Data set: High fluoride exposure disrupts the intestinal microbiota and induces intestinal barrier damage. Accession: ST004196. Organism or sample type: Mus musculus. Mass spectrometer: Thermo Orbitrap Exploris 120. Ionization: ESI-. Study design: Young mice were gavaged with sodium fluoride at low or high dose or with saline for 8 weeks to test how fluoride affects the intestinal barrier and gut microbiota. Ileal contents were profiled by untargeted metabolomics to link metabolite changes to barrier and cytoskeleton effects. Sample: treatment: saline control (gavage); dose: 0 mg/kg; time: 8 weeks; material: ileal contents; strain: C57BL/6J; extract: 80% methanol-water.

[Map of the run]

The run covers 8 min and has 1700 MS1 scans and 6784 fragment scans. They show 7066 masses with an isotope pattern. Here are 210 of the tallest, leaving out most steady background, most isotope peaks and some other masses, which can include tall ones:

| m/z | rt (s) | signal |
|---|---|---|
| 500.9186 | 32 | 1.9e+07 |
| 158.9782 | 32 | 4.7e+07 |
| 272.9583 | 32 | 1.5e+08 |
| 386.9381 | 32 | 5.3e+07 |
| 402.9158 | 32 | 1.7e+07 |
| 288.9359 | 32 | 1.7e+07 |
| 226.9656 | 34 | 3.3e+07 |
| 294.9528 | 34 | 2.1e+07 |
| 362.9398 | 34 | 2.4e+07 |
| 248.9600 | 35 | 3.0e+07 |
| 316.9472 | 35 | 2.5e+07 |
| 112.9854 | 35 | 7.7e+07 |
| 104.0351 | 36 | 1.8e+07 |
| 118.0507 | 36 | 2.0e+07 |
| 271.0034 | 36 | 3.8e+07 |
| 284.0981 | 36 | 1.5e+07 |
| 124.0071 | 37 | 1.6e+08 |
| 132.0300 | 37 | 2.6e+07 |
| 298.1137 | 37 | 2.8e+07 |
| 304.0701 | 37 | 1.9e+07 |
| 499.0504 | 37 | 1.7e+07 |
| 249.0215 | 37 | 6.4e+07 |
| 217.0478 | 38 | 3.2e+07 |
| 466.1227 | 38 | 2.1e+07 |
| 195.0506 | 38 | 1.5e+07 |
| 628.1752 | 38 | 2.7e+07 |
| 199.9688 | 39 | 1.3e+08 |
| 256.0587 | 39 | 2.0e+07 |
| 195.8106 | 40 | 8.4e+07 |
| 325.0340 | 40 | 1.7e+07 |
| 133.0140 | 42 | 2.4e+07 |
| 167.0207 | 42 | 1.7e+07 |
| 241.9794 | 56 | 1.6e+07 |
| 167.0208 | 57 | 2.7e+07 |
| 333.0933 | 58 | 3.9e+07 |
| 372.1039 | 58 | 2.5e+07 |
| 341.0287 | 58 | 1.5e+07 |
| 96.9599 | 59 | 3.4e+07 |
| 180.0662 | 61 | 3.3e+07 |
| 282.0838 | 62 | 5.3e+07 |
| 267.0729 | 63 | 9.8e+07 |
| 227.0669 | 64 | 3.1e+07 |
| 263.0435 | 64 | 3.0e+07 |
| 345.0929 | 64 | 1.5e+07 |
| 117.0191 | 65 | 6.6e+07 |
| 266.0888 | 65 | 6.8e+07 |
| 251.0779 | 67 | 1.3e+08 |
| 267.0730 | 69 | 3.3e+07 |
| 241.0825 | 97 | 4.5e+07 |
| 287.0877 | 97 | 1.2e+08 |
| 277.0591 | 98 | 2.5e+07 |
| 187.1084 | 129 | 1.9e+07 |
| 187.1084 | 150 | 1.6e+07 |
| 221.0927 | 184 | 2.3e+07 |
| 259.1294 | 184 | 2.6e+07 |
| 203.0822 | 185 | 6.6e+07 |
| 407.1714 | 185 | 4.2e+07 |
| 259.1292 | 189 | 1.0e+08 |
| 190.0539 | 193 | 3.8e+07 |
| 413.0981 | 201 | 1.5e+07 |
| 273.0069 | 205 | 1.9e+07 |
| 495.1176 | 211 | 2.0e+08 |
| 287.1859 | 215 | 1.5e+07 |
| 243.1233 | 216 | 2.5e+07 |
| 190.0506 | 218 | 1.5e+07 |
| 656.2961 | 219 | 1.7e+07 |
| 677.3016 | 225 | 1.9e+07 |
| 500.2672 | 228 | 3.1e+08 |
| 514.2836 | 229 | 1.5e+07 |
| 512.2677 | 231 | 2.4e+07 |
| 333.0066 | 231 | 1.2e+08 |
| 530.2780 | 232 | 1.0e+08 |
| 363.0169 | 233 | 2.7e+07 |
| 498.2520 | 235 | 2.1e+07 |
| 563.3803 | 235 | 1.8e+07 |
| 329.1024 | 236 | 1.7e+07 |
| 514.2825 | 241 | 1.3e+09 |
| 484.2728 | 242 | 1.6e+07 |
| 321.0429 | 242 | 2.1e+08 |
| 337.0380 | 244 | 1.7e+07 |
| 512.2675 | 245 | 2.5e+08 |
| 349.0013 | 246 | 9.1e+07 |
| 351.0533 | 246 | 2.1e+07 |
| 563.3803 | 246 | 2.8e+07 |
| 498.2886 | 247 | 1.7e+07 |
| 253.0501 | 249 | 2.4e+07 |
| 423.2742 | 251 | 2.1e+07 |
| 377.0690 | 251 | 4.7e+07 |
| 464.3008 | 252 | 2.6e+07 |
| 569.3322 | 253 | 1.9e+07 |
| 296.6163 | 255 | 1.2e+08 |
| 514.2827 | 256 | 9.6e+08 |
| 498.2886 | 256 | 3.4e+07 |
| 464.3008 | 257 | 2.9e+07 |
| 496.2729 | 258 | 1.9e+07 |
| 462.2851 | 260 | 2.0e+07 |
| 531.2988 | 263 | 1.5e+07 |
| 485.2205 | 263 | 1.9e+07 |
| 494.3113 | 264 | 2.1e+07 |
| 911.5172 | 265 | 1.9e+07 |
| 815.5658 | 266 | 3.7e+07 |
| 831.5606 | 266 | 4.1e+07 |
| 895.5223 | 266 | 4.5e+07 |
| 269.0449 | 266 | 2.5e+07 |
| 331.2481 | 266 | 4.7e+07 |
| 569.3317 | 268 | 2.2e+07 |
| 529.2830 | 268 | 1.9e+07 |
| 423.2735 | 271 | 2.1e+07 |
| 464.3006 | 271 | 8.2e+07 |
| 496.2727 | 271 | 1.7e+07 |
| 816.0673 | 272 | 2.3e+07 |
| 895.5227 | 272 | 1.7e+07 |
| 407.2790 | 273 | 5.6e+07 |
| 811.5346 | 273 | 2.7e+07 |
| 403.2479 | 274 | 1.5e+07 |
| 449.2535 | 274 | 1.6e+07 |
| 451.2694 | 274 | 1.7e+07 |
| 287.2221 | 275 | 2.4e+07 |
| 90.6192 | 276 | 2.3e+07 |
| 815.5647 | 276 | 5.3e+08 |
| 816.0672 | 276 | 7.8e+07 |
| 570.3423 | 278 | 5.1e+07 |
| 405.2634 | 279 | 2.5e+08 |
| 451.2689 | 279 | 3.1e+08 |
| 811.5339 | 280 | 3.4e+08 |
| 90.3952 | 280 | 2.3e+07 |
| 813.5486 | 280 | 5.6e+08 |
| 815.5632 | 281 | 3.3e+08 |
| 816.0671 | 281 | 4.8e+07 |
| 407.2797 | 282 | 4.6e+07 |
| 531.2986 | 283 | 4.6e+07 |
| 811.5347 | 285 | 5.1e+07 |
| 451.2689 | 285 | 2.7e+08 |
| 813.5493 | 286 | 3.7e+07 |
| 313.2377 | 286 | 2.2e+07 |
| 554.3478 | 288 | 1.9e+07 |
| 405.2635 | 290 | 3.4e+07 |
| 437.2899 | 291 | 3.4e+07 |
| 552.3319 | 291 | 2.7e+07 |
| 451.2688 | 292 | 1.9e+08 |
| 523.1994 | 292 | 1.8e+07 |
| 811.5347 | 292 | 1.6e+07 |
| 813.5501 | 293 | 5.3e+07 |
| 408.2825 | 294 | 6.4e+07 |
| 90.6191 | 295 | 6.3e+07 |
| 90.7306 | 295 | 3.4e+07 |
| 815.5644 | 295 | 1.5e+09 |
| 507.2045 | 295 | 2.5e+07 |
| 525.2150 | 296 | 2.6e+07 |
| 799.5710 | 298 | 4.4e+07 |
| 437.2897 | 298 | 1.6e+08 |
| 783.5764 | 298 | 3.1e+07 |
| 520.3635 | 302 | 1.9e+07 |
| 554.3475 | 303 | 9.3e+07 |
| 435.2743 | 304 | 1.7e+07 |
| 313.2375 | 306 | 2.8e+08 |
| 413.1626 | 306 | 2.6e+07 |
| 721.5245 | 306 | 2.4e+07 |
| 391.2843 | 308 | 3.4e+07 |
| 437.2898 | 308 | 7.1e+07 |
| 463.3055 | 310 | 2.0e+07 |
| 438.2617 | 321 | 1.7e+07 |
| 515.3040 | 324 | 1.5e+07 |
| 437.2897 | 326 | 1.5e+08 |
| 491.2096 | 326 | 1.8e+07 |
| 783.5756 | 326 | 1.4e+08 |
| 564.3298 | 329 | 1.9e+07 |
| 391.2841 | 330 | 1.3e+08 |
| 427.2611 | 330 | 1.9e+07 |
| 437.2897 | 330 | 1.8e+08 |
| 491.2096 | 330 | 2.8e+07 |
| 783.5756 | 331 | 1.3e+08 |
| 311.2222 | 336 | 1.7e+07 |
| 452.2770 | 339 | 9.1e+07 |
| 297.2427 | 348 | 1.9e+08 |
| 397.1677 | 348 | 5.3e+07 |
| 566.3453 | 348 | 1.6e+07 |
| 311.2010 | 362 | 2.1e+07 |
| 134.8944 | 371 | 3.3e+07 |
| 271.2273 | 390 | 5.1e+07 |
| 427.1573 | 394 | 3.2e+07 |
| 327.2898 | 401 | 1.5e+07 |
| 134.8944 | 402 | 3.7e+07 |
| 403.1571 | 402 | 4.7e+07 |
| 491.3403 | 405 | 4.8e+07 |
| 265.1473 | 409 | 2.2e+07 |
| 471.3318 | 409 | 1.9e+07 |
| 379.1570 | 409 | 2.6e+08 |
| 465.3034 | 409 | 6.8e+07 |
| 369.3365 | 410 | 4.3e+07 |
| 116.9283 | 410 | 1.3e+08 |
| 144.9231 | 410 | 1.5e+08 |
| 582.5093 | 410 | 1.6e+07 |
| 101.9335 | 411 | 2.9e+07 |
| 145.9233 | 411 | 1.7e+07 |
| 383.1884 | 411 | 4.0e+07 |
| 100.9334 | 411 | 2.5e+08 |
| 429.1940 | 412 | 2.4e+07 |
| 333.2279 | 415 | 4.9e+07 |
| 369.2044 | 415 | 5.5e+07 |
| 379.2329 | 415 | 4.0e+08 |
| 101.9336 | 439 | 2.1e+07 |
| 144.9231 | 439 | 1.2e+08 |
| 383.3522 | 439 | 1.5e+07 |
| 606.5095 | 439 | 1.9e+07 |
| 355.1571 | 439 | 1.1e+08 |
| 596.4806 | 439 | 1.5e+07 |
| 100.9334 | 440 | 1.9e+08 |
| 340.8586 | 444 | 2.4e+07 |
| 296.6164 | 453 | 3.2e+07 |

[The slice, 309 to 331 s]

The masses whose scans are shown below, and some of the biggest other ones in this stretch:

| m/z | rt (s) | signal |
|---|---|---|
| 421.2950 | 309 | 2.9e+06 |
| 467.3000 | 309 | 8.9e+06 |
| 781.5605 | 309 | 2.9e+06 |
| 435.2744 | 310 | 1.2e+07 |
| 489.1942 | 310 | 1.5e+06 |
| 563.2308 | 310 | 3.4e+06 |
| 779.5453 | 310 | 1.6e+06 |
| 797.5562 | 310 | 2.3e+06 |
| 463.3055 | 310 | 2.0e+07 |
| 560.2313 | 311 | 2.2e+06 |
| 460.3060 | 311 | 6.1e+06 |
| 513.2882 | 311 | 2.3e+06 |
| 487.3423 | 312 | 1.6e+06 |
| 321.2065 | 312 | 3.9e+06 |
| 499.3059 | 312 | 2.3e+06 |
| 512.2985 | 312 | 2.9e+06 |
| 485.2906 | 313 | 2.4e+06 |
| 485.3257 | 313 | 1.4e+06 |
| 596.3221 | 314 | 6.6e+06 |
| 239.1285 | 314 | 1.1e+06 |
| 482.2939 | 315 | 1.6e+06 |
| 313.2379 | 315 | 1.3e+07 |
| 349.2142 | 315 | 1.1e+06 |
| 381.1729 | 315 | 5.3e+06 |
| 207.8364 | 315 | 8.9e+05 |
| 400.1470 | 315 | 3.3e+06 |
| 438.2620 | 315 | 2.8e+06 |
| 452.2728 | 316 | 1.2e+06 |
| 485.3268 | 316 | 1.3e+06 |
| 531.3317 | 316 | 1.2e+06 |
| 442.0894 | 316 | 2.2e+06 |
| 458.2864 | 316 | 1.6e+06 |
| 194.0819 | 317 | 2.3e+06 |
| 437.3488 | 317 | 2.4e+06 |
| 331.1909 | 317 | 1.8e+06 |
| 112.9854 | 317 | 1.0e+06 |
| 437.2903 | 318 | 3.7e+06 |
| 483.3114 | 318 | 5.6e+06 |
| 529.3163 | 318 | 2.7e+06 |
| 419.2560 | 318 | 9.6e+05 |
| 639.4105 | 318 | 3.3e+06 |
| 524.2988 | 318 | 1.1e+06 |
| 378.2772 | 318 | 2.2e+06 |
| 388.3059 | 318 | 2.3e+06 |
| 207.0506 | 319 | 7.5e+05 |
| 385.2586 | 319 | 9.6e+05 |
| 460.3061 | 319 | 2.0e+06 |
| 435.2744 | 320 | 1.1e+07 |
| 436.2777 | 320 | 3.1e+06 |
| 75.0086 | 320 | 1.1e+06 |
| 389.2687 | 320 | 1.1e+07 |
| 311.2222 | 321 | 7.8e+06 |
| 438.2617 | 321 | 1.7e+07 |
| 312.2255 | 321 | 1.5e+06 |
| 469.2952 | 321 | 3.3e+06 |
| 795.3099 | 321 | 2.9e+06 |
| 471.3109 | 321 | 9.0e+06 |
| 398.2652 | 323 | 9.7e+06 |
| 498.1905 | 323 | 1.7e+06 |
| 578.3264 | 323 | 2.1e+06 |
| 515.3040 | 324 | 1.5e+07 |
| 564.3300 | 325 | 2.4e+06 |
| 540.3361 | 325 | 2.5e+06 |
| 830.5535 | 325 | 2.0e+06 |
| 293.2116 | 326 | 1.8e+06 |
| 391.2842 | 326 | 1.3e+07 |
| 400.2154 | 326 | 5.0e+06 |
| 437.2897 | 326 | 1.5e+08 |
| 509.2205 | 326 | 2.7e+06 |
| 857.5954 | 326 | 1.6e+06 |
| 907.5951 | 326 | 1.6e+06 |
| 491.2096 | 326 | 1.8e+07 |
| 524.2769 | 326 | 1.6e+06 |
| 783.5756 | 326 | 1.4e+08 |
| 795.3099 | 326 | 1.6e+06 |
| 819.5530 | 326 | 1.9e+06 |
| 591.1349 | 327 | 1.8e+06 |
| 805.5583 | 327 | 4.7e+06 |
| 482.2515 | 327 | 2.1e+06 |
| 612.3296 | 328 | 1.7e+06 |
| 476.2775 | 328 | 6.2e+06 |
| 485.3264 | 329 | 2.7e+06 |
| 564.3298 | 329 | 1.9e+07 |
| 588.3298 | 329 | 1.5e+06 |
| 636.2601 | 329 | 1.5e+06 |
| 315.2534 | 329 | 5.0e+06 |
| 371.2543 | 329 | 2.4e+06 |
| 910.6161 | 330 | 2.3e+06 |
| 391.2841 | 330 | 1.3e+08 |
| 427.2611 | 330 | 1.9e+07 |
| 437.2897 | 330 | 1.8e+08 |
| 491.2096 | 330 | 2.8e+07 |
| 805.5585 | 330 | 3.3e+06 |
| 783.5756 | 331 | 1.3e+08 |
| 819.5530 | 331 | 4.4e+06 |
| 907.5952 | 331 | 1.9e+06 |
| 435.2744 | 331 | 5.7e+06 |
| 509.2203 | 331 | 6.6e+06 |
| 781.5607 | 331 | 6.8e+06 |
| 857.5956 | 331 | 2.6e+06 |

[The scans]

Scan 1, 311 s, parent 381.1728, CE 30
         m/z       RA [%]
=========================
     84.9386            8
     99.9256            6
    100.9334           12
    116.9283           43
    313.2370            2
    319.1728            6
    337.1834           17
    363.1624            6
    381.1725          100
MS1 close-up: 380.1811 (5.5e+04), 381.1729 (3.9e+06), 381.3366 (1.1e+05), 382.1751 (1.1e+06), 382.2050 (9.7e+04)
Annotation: Likely chromium adduct ion: CrC18H33O5-. (p = 0.50)

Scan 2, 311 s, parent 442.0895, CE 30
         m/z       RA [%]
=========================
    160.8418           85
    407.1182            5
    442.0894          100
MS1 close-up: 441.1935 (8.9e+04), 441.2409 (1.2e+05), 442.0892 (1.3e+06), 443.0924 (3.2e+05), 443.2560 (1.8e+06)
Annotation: Likely inorganic or metal-containing ion. This scan alone may not settle the call. (p = 0.78)

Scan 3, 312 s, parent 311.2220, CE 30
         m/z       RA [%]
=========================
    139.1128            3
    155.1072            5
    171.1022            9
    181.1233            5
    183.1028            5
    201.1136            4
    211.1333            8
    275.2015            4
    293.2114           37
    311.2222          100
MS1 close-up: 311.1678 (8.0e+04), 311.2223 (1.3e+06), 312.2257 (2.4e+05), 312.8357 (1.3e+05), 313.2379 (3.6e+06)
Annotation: Likely formula C18H32O4 ([M-H]-, ion C18H31O4-). (p = 0.99).
Peaks: 139.1128 C9H15O-; 155.1072 C9H15O2-; 171.1022 C9H15O3-; 181.1233 C11H17O2-; 183.1028 C10H15O3-; 201.1136 C10H17O4-; 211.1333 C12H19O3-; 275.2015 C18H27O2-; 293.2114 C18H29O3-; 311.2222 C18H31O4- (precursor)
Structure candidates for C18H32O4 [M-H]-, most likely first: CCCCCC1OC1CC1OC1CCCCCCCC(=O)O 33%; something else 67%

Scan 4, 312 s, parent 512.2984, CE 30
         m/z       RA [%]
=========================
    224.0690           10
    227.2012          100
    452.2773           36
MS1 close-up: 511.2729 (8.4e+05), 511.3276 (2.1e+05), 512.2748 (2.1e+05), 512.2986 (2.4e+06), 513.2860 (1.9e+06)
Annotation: Fragments are those of a lysophosphatidylcholine. Mass fits LPC 14:0, C22H46NO7P, as [M+HCOO]-. Branching and the place of the chain on the backbone are not determined.
Peaks: 224.0690 C7H15NO5P-; 227.2012 C14H27O2-; 452.2773 C21H43NO7P-

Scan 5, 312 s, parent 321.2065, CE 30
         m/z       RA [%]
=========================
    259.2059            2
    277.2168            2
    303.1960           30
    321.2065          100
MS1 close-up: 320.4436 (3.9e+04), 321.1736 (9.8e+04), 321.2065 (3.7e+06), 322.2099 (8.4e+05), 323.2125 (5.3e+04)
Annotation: Likely formula C19H30O4 ([M-H]-, ion C19H29O4-). (p = 0.99).
Peaks: 259.2059 C18H27O-; 277.2168 C18H29O2-; 303.1960 C19H27O3-; 321.2065 C19H29O4- (precursor)

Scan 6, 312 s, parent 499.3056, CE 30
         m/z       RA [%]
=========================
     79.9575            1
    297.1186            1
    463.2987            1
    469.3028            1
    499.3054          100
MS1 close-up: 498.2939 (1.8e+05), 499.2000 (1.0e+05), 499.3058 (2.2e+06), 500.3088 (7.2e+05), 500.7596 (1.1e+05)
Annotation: The ion is C30H43O6-. This scan alone may not settle the call.

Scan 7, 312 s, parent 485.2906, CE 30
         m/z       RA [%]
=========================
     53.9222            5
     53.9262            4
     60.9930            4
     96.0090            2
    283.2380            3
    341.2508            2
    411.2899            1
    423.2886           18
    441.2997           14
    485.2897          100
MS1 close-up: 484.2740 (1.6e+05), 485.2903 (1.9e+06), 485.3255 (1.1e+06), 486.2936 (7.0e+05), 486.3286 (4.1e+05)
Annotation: The ion is C29H41O6-. (p = 0.98).
Peaks: 60.9930 CHO3-; 411.2899 C27H39O3-; 423.2886 C28H39O3-; 441.2997 C28H41O4-; 485.2897 C29H41O6- (precursor)

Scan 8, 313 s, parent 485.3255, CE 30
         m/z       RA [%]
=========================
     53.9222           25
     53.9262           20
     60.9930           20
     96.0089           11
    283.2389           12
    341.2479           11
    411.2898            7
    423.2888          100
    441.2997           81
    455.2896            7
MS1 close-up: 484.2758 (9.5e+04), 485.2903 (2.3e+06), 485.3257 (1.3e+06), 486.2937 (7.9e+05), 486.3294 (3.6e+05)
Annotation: Ranked ion formulas (unconfirmed): C30H45O5-, score 0.55. Top candidate: [M-H]- of C30H46O5. Under C30H45O5-: assigned ions: 441.2997 C28H41O4-, 423.2888 C28H39O3-, 411.2898 C27H39O3-, 341.2479 C23H33O2-, 60.9930 CHO3-. The spectrum may be mixed.

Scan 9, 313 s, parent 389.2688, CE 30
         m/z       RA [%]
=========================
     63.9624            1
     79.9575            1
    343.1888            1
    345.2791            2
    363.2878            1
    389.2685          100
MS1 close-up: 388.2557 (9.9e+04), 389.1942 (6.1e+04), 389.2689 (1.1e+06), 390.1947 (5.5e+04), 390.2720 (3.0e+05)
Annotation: Tentative composition C24H37O4-.

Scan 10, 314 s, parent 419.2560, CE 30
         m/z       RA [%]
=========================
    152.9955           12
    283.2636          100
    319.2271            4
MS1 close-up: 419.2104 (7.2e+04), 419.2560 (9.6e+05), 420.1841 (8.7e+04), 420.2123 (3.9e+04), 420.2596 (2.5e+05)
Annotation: Tentatively CPA(18:0/0:0), CCCCCCCCCCCCCCCCCC(=O)OCC1COP(=O)(O)O1 or a related isomer (C21H41O6P, [M-H]-). (p = 0.59).
Peaks: 152.9955 C3H6O5P-; 283.2636 C18H35O2-; 319.2271 C20H31O3-

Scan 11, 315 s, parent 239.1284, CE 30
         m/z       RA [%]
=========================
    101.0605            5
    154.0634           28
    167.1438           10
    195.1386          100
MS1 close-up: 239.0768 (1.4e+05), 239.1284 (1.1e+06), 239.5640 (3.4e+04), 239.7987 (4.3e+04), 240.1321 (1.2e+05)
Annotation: Likely formula C13H20O4 ([M-H]-, ion C13H19O4-). (p = 0.99).
Peaks: 101.0605 C5H9O2-; 154.0634 C8H10O3-•; 167.1438 C11H19O-; 195.1386 C12H19O2-
Structure candidates for C13H20O4 [M-H]-, most likely first: CC(C)CC(=O)C1=C(O)C(CC(C)C)OC1=O 7%; CC(C)(C)C(=O)C1(O)OC(=O)C=C1C(C)(C)C (in silico) 7%; something else 86%

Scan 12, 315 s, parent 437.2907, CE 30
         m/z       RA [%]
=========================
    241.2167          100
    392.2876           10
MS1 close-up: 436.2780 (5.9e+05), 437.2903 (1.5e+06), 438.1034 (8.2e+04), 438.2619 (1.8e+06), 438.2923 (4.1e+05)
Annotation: The ion is C25H41O6-. This scan alone may not settle the call. (p = 0.96).
Peaks: 241.2167 C15H29O2-

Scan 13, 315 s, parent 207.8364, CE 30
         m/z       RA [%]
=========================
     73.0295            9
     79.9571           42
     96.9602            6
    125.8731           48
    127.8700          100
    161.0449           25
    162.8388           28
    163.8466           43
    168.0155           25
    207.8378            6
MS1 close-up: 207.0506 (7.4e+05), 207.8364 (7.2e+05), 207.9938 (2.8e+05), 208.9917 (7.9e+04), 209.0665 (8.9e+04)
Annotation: Likely inorganic or metal-containing ion. (p = 0.80) The spectrum may be mixed.

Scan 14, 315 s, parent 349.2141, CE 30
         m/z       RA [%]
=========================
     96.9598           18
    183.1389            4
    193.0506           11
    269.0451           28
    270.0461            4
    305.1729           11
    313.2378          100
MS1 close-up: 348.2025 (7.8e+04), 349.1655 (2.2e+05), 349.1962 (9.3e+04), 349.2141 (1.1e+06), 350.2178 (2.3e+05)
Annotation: Likely formula C18H34O4 ([M+Cl]-, ion C18H34ClO4-). (p = 0.77).
Peaks: 183.1389 C11H19O2-; 313.2378 C18H33O4-
Structure candidates for C18H34O4 [M+Cl]-, most likely first: 9-hydroxy-9-(5-pentyloxolan-2-yl)nonanoic acid, CCCCCC1CCC(C(O)CCCCCCCC(=O)O)O1 10%; something else 90%

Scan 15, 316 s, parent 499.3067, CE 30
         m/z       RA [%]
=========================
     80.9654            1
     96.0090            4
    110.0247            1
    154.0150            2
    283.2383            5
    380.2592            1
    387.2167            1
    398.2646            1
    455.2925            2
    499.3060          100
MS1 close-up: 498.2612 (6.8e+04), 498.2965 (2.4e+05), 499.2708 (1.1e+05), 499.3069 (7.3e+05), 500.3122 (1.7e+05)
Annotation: No confident match or formula.

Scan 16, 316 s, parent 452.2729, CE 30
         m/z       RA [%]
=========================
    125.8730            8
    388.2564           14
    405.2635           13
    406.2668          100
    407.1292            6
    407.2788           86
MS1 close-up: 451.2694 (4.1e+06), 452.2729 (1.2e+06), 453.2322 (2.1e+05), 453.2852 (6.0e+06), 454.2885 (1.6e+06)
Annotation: The ion is C25H39O7-. The selected precursor is its M+1 isotope peak.

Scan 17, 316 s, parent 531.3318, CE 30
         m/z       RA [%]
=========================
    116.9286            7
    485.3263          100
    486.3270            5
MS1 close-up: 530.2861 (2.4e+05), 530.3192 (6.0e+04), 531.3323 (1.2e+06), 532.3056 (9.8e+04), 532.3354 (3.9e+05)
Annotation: Tentative composition C31H47O7-. This scan alone may not settle the call. (p = 0.89).
Peaks: 485.3263 C30H45O5-

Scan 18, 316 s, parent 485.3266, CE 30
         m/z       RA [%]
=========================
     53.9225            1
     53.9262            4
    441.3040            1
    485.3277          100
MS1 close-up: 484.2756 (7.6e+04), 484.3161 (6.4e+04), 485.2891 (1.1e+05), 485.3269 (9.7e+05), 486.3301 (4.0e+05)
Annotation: Tentative composition C30H45O5-. This ion alone may not settle the call.

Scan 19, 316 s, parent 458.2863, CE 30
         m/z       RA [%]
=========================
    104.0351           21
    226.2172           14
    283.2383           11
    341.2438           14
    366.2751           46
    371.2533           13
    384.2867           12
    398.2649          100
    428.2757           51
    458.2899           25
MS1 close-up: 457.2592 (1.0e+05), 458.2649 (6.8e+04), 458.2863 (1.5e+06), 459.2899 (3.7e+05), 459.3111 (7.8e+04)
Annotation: The ion is C22H40N3O7-. (p = 1.00). Class: Polypeptides.
Peaks: 104.0351 C3H6NO3-; 226.2172 C14H28NO-; 283.2383 C16H31N2O2-; 341.2438 C18H33N2O4-; 366.2751 C20H36N3O3-; 371.2533 C19H35N2O5-; 384.2867 C20H38N3O4-; 398.2649 C20H36N3O5-; 428.2757 C21H38N3O6-; 458.2899 C22H40N3O7- (precursor)

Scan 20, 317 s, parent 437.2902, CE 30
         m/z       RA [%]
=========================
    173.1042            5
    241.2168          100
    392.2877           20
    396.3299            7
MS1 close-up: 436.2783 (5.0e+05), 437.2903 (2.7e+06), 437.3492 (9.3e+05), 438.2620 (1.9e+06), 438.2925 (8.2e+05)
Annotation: The ion is C25H41O6-. This scan alone may not settle the call. (p = 0.98).
Peaks: 241.2168 C15H29O2-

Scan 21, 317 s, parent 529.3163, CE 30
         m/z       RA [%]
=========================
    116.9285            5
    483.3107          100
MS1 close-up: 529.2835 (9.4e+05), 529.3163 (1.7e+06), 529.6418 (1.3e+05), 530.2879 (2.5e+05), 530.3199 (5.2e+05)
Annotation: Tentative composition C31H45O7-. This ion alone may not settle the call. (p = 0.81).
Peaks: 483.3107 C30H43O5-

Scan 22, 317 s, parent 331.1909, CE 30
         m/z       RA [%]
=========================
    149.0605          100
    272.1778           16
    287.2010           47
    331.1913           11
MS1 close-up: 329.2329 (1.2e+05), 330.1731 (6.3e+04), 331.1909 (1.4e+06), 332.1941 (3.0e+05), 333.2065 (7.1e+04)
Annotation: Likely formula C20H28O4 ([M-H]-, ion C20H27O4-). (p = 1.00).
Peaks: 149.0605 C9H9O2-; 272.1778 C18H24O2-•; 287.2010 C19H27O2-; 331.1913 C20H27O4- (precursor)
Structure candidates for C20H28O4 [M-H]-, most likely first: 7'-carboxy-gamma-tocotrienol, CC(=CCCC1(C)CCc2cc(O)c(C)c(C)c2O1)CCC(=O)O 39%; CCOC(=O)C(C)=CCCC1(C)CCc2cc(O)c(C)c(C)c2O1 20%; CC(C)=CCc1c(O)c(C)c(C)c2c1CCC(C)(CCC(=O)O)O2 4%; something else 37%

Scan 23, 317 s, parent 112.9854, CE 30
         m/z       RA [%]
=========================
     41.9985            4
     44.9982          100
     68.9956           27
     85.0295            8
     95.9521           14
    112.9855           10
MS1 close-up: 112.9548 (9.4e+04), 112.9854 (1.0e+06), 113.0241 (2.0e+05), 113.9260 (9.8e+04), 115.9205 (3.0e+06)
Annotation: The ion is C2F3O2-. Much of the strong signal is not assigned to this ion.

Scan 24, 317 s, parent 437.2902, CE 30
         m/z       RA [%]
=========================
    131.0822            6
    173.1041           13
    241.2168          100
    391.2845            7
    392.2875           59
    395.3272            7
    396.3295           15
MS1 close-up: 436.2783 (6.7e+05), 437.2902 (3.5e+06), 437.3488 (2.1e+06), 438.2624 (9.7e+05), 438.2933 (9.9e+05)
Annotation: Tentative composition C25H41O6-. (p = 0.86). Class: Steroids and steroid derivatives. This scan alone may not settle the call.
Peaks: 241.2168 C15H29O2-; 391.2845 C24H39O4-

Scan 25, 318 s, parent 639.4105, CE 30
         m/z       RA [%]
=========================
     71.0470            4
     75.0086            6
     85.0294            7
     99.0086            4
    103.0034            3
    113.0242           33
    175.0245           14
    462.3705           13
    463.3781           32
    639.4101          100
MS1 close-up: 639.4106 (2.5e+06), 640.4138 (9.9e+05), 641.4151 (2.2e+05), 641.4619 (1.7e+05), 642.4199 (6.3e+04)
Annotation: The ion is C35H59O10-. (p = 0.98).
Peaks: 75.0086 C2H3O3-; 85.0294 C4H5O2-; 99.0086 C4H3O3-; 103.0034 C3H3O4-; 113.0242 C5H5O3-; 175.0245 C6H7O6-; 462.3705 C29H50O4-•; 463.3781 C29H51O4-; 639.4101 C35H59O10- (precursor)

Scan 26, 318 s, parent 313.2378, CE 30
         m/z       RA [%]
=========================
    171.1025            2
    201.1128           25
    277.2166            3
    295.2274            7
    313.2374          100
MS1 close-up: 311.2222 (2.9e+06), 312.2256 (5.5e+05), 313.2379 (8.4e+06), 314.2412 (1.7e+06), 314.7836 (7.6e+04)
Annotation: Comes out with scan 14, and together they fit one molecule, C18H34O4, as [M+Cl]- there and [M-H]- here. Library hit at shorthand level: FA 18:1;O2 | C18H34O4 | [M-H]-. The places of the oxygens and of any double bond are not determined.
Peaks: 171.1025 C9H15O3-; 201.1128 C10H17O4-; 277.2166 C18H29O2-; 295.2274 C18H31O3-; 313.2374 C18H33O4- (precursor)

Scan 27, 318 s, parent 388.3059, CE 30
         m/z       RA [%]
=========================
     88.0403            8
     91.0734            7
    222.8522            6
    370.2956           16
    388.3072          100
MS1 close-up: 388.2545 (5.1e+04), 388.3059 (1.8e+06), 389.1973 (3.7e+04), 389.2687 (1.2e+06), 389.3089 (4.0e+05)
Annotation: The ion is C21H42NO5-. (p = 0.96).
Peaks: 88.0403 C3H6NO2-; 370.2956 C21H40NO4-; 388.3072 C21H42NO5- (precursor)

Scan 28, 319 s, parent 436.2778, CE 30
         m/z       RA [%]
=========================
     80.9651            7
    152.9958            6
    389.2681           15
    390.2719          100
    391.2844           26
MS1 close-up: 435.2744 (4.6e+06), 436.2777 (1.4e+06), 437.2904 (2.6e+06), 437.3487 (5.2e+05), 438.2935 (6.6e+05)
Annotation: The ion is C25H39O6-. The selected precursor is its M+1 isotope peak.

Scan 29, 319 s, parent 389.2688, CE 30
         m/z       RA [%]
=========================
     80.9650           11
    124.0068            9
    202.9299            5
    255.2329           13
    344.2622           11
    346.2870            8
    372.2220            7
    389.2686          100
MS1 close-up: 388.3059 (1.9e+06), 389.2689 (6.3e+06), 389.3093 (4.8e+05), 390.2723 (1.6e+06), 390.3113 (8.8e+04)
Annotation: The ion is C24H37O4-. This scan alone may not settle the call.

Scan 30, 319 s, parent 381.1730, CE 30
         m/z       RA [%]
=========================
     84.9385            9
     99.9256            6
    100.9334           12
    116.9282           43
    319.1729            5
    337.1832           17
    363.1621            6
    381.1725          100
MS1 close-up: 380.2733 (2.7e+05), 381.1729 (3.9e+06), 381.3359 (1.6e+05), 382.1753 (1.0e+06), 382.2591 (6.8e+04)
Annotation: Likely chromium adduct ion: CrC18H33O5-. (p = 0.50)

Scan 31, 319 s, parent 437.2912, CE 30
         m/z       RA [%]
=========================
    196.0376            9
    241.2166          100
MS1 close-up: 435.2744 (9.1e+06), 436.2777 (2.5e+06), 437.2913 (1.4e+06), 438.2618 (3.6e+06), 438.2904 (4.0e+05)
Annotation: The ion is C25H41O6-. This scan alone may not settle the call. (p = 0.90).
Peaks: 241.2166 C15H29O2-

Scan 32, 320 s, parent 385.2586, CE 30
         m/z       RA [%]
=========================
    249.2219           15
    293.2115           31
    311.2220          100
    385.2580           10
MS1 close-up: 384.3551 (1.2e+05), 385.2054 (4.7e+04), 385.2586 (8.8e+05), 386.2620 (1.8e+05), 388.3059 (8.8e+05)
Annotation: The ion is C21H37O6-. (p = 1.00). Class: Fatty Acyls.
Peaks: 249.2219 C17H29O-; 293.2115 C18H29O3-; 311.2220 C18H31O4-; 385.2580 C21H37O6- (precursor)

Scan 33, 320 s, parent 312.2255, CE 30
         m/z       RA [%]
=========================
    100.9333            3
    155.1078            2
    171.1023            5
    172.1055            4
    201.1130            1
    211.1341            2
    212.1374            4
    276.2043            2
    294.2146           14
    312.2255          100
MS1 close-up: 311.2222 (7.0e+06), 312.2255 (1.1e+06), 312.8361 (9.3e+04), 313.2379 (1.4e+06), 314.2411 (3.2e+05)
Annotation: The ion is C18H31O4-. The selected precursor is its M+1 isotope peak.

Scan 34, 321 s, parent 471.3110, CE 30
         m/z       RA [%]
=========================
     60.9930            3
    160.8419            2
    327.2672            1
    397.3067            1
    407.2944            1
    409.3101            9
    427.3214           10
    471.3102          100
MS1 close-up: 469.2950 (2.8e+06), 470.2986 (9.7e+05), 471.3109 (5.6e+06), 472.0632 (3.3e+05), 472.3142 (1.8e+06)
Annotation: The ion is C29H43O5-. (p = 1.00).
Peaks: 60.9930 CHO3-; 407.2944 C28H39O2-; 409.3101 C28H41O2-; 427.3214 C28H43O3-; 471.3102 C29H43O5- (precursor)

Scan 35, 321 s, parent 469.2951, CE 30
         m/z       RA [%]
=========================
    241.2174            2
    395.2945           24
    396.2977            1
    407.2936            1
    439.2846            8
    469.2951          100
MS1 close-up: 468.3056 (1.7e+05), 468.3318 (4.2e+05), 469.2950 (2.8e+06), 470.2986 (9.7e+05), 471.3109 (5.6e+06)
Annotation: Likely formula C29H42O5 ([M-H]-, ion C29H41O5-). (p = 0.98).
Peaks: 241.2174 C15H29O2-; 395.2945 C27H39O2-; 407.2936 C28H39O2-; 439.2846 C28H39O4-; 469.2951 C29H41O5- (precursor)
Structure candidates for C29H42O5 [M-H]-, most likely first: CC(=CCCC(C)C1CCC2(C)C3CCC45OCC3(C(=O)CC12C)C4CCC(=O)C5C)C(=O)O 40%; something else 60%

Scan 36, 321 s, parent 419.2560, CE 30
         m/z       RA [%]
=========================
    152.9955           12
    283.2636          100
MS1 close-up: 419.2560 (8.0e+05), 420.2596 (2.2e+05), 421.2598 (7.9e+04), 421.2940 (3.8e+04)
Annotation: Tentatively CPA(18:0/0:0), CCCCCCCCCCCCCCCCCC(=O)OCC1COP(=O)(O)O1 or a related isomer (C21H41O6P, [M-H]-). (p = 0.59). Class: Glycerophospholipids.
Peaks: 152.9955 C3H6O5P-; 283.2636 C18H35O2-

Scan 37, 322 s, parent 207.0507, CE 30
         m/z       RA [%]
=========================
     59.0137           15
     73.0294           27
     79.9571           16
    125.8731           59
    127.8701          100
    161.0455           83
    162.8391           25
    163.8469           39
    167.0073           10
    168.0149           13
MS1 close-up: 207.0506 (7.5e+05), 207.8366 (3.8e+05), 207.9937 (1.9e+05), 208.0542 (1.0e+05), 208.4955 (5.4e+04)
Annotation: The ion is C7H11O7-. Much of the strong signal is not assigned to this ion.

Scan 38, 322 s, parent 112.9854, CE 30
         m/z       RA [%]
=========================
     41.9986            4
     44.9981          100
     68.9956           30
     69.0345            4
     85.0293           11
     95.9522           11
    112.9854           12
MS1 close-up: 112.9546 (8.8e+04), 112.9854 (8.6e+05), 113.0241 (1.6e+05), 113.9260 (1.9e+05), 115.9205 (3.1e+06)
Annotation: The ion is C2F3O2-. Much of the strong signal is not assigned to this ion.

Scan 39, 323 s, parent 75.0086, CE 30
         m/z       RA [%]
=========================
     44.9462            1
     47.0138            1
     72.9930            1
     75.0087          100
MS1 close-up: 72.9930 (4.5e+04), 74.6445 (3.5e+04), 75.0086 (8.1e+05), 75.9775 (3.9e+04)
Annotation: The ion is C2H3O3-. May be an in-source fragment.

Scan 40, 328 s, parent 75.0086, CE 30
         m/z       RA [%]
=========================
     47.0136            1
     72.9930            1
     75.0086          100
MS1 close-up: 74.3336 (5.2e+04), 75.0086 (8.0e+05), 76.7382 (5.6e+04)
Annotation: The ion is C2H3O3-. This scan alone may not settle the call.

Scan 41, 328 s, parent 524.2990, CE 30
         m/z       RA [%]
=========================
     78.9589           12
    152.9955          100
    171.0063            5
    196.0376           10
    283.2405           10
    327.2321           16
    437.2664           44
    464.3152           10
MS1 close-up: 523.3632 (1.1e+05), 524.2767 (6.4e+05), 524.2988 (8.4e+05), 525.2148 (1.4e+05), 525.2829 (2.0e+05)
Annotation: A weak lead: LPS 18:0, C24H48NO9P, [M-H]-. (p = 0.63).
Peaks: 78.9589 O3P-; 152.9955 C3H6O5P-; 171.0063 C3H8O6P-; 196.0376 C5H11NO5P-; 327.2321 C22H31O2-; 437.2664 C21H42O7P-

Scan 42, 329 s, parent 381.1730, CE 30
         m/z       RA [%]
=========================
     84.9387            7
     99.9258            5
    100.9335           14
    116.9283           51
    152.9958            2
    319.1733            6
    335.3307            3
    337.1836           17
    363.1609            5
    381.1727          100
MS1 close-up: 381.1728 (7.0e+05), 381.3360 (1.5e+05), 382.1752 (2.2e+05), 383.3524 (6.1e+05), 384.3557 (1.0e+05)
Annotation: Likely chromium adduct ion: CrC18H33O5-. (p = 0.50)

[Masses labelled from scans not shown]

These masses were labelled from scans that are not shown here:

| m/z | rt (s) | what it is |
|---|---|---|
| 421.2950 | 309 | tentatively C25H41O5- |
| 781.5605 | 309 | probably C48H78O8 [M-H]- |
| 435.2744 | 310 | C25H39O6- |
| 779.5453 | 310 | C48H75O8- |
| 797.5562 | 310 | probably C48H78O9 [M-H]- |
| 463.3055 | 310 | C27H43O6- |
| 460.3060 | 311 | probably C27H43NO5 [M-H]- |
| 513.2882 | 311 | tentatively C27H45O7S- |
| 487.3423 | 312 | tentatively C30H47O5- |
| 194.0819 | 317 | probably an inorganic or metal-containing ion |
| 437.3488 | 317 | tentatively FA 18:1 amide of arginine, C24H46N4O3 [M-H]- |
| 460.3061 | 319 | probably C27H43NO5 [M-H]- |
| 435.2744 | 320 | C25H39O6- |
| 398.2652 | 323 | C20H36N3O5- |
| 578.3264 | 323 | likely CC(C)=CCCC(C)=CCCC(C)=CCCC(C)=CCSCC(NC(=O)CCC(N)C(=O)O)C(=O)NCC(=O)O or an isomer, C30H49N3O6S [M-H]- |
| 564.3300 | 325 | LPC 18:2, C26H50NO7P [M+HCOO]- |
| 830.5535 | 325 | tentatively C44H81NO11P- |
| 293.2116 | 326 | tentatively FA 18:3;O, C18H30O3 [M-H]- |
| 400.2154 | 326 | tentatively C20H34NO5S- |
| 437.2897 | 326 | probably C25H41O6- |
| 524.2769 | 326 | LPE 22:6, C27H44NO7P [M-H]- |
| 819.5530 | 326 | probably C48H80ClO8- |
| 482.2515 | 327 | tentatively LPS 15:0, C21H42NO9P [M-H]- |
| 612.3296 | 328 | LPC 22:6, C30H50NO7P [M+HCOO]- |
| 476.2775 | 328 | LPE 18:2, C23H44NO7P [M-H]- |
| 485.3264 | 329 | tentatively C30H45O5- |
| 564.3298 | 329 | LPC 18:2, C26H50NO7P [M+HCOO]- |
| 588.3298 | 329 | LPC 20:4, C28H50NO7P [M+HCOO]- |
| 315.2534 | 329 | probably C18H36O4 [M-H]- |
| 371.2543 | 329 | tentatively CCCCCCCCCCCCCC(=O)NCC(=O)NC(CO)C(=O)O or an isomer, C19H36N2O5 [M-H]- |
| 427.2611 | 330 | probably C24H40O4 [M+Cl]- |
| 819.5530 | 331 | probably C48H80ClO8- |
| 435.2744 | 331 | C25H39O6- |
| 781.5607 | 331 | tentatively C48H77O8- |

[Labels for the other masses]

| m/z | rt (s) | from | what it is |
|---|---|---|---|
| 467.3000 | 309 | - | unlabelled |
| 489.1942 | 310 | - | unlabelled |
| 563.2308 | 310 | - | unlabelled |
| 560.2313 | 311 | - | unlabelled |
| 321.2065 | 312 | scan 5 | probably C19H30O4 [M-H]- |
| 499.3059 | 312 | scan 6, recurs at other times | probably C30H43O6- (perhaps background, or a peak's tail) |
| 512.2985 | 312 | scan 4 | LPC 14:0, C22H46NO7P [M+HCOO]- |
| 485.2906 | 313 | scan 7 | C29H41O6- |
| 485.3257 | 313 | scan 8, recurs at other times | unlabelled (perhaps background, or a peak's tail) |
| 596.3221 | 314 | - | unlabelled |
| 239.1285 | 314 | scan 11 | probably C13H20O4 [M-H]- |
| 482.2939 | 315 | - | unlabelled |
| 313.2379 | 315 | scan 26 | putatively FA 18:1;O2, C18H34O4 [M-H]- |
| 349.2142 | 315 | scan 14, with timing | probably [M+Cl]- of the molecule that gives 313.2379 (putatively FA 18:1;O2) |
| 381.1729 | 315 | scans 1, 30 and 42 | probably a chromium adduct ion |
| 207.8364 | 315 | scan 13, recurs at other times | probably an inorganic or metal-containing ion (perhaps background, or a peak's tail) |
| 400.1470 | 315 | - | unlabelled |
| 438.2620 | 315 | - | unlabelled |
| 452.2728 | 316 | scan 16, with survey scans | probably an isotope peak of 451.2693 |
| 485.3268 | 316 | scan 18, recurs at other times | tentatively C30H45O5- (perhaps background, or a peak's tail) |
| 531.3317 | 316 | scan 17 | tentatively C31H47O7- |
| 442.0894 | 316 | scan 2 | probably an inorganic or metal-containing ion |
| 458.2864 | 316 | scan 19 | C22H40N3O7- |
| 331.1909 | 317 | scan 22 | probably C20H28O4 [M-H]- |
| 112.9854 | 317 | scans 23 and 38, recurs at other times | probably C2F3O2- (the spectrum may be mixed) (perhaps background, or a peak's tail) |
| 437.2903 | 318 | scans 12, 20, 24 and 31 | probably C25H41O6- |
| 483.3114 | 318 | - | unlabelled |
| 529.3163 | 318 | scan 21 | tentatively C31H45O7- |
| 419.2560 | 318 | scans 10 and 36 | tentatively CPA(18:0/0:0) or an isomer, C21H41O6P [M-H]- |
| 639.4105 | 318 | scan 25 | C35H59O10- |
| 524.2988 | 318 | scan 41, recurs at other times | tentatively LPS 18:0, C24H48NO9P [M-H]- (perhaps background, or a peak's tail) |
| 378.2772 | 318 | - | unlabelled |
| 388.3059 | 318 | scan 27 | C21H42NO5- |
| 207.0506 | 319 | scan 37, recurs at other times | probably C7H11O7- (the spectrum may be mixed) (perhaps background, or a peak's tail) |
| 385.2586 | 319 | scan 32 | C21H37O6- |
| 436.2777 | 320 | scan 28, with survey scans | probably an isotope peak of 435.2744 |
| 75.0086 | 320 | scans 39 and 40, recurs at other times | probably C2H3O3- (perhaps background, or a peak's tail) |
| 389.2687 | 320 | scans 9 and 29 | tentatively C24H37O4- |
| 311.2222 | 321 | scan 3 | probably C18H32O4 [M-H]- |
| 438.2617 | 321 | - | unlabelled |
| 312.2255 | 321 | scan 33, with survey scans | probably an isotope peak of 311.2222 |
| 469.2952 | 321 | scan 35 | probably C29H42O5 [M-H]- |
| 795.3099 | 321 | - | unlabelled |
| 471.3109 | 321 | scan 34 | C29H43O5- |
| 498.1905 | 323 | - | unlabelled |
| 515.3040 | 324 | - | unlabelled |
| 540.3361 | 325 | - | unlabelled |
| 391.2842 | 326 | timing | probably [M-H]- of the molecule that gives 437.2897 (C24H40O4) |
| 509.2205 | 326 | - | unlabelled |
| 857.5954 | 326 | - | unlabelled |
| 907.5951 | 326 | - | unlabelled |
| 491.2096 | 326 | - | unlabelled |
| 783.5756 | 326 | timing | probably [2M-H]- of the molecule that gives 437.2897 (C24H40O4) |
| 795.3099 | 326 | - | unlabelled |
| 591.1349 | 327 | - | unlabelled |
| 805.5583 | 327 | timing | probably [2M+Na-2H]- of the molecule that gives 437.2897 (C24H40O4) |
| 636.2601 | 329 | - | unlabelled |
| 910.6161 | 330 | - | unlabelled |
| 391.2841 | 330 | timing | probably [M-H]- of the molecule that gives 427.2611 (C24H40O4) |
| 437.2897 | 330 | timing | probably [M+HCOO]- of the molecule that gives 427.2611 (C24H40O4) |
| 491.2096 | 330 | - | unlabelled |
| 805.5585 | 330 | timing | probably [2M+Na-2H]- of the molecule that gives 427.2611 (C24H40O4) |
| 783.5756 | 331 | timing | probably [2M-H]- of the molecule that gives 427.2611 (C24H40O4) |
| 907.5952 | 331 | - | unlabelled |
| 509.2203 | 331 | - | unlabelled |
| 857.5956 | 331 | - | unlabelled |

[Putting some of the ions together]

- At 315 s, 2 masses probably come from one molecule, putatively FA 18:1;O2 (C18H34O4): 313.2379 [M-H]- and 349.2142 [M+Cl]-.
- At 326 s, 4 masses probably come from one molecule, C24H40O4: 437.2897 [M+HCOO]-, 391.2842 [M-H]-, 783.5756 [2M-H]- and 805.5583 [2M+Na-2H]-.
- At 330 s, 5 masses probably come from one molecule, C24H40O4: 427.2611 [M+Cl]-, 391.2841 [M-H]-, 437.2897 [M+HCOO]-, 783.5756 [2M-H]- and 805.5585 [2M+Na-2H]-.